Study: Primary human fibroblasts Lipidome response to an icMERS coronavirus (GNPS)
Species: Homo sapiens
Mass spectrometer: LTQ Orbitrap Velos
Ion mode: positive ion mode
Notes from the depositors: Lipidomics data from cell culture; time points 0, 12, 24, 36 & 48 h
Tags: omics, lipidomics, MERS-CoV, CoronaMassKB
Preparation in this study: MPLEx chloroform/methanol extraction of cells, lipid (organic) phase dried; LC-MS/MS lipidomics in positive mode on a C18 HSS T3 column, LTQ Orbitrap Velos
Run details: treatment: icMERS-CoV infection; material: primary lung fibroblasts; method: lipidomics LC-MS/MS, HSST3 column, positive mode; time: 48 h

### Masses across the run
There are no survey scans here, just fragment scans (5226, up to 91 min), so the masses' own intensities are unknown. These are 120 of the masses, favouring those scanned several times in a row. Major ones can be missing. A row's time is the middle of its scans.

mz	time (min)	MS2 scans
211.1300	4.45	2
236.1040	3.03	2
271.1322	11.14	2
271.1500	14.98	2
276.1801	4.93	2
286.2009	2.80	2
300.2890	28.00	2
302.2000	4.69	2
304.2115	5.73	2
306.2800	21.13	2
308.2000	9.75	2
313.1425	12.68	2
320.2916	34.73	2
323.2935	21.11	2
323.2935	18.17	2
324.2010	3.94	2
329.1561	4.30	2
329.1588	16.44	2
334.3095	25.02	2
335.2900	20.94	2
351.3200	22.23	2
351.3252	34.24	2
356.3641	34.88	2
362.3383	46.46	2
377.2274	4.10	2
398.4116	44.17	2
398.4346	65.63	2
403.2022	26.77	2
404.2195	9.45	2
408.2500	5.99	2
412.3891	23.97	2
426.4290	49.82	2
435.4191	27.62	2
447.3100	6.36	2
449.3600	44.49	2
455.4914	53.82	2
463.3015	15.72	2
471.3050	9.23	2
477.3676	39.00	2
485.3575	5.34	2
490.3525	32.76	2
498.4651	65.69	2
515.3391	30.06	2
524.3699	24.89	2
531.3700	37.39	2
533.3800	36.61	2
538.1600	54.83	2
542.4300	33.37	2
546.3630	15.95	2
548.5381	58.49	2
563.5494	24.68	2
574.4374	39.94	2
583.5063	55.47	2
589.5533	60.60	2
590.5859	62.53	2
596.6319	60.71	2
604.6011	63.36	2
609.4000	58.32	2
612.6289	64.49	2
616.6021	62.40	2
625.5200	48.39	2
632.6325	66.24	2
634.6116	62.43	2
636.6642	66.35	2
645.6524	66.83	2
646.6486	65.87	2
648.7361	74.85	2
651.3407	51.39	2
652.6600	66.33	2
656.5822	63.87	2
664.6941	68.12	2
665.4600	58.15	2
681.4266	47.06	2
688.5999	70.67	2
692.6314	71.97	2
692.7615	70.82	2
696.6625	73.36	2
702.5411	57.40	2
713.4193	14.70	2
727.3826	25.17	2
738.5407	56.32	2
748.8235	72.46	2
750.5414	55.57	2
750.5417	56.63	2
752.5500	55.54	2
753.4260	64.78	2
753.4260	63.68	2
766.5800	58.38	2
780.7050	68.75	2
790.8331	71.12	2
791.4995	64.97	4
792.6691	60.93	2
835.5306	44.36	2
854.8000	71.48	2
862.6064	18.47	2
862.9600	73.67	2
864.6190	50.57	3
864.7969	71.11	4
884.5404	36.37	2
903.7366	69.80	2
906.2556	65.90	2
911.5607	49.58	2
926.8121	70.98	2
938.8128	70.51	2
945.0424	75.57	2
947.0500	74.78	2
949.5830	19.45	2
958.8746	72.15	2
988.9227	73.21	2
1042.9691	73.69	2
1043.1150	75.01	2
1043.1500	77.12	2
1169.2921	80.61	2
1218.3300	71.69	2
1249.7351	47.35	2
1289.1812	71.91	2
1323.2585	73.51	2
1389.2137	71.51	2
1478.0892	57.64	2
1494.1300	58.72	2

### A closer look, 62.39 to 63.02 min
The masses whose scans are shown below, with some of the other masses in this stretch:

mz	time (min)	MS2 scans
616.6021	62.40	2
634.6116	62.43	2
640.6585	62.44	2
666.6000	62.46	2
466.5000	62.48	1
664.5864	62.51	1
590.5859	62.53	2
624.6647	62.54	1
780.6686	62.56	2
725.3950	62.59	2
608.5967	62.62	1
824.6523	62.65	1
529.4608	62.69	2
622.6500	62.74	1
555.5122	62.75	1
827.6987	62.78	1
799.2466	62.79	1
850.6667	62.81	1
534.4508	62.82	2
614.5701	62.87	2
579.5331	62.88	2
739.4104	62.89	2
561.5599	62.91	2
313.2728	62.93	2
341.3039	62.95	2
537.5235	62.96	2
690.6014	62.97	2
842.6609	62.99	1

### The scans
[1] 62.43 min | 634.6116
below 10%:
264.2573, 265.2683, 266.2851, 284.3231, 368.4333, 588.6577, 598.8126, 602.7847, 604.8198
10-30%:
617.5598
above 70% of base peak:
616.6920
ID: Likely inorganic or metal-containing ion.

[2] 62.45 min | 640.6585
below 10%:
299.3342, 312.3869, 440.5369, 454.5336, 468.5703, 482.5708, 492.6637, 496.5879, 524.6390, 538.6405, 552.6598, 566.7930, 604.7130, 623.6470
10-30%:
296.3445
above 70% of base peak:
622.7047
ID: Likely inorganic or metal-containing ion.

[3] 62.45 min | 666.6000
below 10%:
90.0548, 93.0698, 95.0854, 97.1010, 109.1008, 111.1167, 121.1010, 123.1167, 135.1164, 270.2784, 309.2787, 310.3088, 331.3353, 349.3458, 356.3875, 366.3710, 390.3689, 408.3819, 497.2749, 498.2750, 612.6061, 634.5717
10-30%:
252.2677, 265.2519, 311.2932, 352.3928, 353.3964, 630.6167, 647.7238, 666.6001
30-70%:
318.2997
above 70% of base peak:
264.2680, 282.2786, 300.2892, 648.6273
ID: Ion formula probably C41H80NO5+.
Fragment ions: 666.6001: C41H80NO5+ precursor; 352.3928: C24H50N+; 349.3458: C24H45O+; 318.2997: C18H40NO3+; 311.2932: C20H39O2+; 300.2892: C18H38NO2+; 282.2786: C18H36NO+; 270.2784: C17H36NO+; 265.2519: C18H33O+; 264.2680: C18H34N+; 252.2677: C17H34N+; 123.1167: C9H15+; 121.1010: C9H13+; 111.1167: C8H15+; 109.1008: C8H13+; 97.1010: C7H13+; 95.0854: C7H11+

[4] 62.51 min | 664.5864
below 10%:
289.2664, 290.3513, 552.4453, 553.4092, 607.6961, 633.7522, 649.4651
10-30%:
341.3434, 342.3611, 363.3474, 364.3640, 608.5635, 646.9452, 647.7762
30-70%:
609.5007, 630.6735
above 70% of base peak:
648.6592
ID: Likely inorganic or metal-containing ion.

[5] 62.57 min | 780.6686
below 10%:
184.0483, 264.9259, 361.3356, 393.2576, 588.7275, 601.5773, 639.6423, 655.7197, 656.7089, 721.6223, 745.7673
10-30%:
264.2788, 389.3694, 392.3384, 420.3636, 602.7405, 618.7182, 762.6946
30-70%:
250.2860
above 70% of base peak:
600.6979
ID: The ion is C47H90NO7+. A better scan would help confirm this. Much of the strong signal is not assigned to this ion.

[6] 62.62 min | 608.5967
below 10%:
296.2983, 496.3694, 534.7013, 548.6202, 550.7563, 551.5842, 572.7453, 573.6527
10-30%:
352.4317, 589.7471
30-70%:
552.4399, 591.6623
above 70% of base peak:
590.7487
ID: Ion formula probably C39H78NO3+. A better scan would help confirm this.

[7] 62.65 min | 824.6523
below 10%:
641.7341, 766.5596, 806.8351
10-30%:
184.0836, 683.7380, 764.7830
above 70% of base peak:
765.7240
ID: Ion formula probably C48H91NO7P+. A better scan would help confirm this. Much of the strong signal is not assigned to this ion.

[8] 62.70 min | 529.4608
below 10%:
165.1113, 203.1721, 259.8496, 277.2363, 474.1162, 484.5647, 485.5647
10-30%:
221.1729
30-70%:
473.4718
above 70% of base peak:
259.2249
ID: Tentatively CCCCCCCCCCCCCCCCCCOC(=O)C=Cc1cc(C(C)(C)C)c(O)c(C(C)(C)C)c1 or a related isomer (C35H60O3, [M+H]+). A better scan would help confirm this.
Fragment ions: 473.4718: C33H61O+; 259.2249: C15H31O3+

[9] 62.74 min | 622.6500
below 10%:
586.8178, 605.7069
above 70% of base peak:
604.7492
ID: Likely inorganic or metal-containing ion.

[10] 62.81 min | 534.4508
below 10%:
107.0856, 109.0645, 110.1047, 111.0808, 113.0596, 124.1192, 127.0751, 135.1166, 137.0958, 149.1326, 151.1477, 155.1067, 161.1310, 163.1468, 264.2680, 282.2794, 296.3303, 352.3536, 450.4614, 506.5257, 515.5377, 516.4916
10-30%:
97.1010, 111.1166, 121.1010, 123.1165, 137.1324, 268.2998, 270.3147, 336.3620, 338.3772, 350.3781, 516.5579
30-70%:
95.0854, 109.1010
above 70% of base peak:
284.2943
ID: Ion formula probably C33H60NO4+.
Fragment ions: 350.3781: C24H48N+; 338.3772: C23H48N+; 336.3620: C23H46N+; 296.3303: C20H42N+; 284.2943: C18H38NO+; 282.2794: C18H36NO+; 270.3147: C18H40N+; 268.2998: C18H38N+; 264.2680: C18H34N+; 155.1067: C9H15O2+; 151.1477: C11H19+; 137.1324: C10H17+; 137.0958: C9H13O+; 135.1166: C10H15+; 127.0751: C7H11O2+; 123.1165: C9H15+; 121.1010: C9H13+; 113.0596: C6H9O2+; 111.1166: C8H15+; 111.0808: C7H11O+; 109.1010: C8H13+; 109.0645: C7H9O+; 107.0856: C8H11+; 97.1010: C7H13+; 95.0854: C7H11+

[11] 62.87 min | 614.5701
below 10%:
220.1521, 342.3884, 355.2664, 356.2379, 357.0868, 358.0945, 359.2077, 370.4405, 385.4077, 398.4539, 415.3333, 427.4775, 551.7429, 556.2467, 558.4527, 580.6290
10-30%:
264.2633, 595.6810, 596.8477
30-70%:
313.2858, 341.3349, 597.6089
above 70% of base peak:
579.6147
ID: Ion formula probably C37H76NO5+. Much of the strong signal is not assigned to this ion.

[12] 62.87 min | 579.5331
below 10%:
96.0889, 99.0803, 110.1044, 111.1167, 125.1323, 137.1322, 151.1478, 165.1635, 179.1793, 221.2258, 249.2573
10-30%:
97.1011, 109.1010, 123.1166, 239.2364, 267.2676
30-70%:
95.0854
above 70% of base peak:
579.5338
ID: Ion formula probably C37H71O4+.
Fragment ions: 579.5338: C37H71O4+ precursor; 267.2676: C18H35O+; 249.2573: C18H33+; 239.2364: C16H31O+; 221.2258: C16H29+; 165.1635: C12H21+; 151.1478: C11H19+; 137.1322: C10H17+; 125.1323: C9H17+; 123.1166: C9H15+; 111.1167: C8H15+; 109.1010: C8H13+; 97.1011: C7H13+; 95.0854: C7H11+

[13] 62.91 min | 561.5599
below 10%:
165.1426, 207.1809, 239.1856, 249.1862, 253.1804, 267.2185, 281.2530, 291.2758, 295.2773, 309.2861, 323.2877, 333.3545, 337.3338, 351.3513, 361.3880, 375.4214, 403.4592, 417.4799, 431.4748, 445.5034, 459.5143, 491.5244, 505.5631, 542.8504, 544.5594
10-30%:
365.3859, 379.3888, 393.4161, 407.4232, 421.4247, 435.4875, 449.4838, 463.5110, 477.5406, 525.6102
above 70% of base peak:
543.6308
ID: Ion formula probably C38H73O2+. A better scan would help confirm this. Much of the strong signal is not assigned to this ion.

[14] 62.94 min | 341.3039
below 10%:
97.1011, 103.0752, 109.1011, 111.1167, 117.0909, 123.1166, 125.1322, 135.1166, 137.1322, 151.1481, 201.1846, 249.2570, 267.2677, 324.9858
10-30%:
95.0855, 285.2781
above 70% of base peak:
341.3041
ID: The ion is C21H41O3+. Class: Glycerolipids.
Fragment ions: 341.3041: C21H41O3+ precursor; 285.2781: C18H37O2+; 267.2677: C18H35O+; 249.2570: C18H33+; 201.1846: C12H25O2+; 151.1481: C11H19+; 137.1322: C10H17+; 135.1166: C10H15+; 125.1322: C9H17+; 123.1166: C9H15+; 117.0909: C6H13O2+; 111.1167: C8H15+; 109.1011: C8H13+; 103.0752: C5H11O2+; 97.1011: C7H13+; 95.0855: C7H11+

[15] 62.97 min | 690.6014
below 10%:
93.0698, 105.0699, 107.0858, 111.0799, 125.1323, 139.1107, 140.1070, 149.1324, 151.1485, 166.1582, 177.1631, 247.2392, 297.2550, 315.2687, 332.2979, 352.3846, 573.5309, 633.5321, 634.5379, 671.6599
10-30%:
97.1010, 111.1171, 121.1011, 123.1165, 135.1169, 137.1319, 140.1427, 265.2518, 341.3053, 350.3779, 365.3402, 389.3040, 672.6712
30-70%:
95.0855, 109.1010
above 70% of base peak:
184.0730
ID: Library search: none. No confident formula. By mass alone: 166.1582 C11H20N+, 151.1485 C11H19+, 149.1324 C11H17+, 140.1427 C9H18N+, 140.1070 C8H14NO+, 137.1319 C10H17+, 135.1169 C10H15+, 125.1323 C9H17+, 123.1165 C9H15+, 121.1011 C9H13+, 111.1171 C8H15+, 109.1010 C8H13+, 97.1010 C7H13+, 95.0855 C7H11+.

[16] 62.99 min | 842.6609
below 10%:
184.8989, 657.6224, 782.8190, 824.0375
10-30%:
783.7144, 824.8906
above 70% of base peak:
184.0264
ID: Ion formula probably C48H93NO8P+. Much of the strong signal is not assigned to this ion.

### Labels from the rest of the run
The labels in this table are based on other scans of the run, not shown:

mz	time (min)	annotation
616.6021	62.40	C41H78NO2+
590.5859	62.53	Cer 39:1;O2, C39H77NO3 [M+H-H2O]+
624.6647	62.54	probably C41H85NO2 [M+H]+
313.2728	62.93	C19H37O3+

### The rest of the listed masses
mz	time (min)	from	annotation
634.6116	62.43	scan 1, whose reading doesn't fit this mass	unlabelled
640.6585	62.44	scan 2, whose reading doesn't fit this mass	unlabelled
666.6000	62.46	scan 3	tentatively C41H80NO5+
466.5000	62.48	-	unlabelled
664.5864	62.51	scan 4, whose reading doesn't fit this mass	unlabelled
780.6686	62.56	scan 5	probably C47H90NO7+ (the spectrum may be mixed)
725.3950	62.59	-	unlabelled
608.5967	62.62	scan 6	tentatively C39H78NO3+
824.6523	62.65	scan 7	tentatively C48H91NO7P+ (the spectrum may be mixed)
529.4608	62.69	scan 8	tentatively CCCCCCCCCCCCCCCCCCOC(=O)C=Cc1cc(C(C)(C)C)c(O)c(C(C)(C)C)c1 or an isomer, C35H60O3 [M+H]+, usually a lab contaminant
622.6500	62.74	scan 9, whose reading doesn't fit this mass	unlabelled
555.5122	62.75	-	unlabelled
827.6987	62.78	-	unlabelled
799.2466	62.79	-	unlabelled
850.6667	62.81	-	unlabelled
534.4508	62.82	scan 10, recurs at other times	tentatively C33H60NO4+ (perhaps background, or a peak's tail)
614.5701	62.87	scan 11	tentatively C37H76NO5+ (the spectrum may be mixed)
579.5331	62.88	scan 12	tentatively C37H71O4+
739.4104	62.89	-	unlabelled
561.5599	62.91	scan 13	tentatively C38H73O2+ (the spectrum may be mixed)
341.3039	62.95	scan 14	C21H41O3+
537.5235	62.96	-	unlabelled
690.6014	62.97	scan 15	unlabelled
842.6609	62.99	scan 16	tentatively C48H93NO8P+ (the spectrum may be mixed)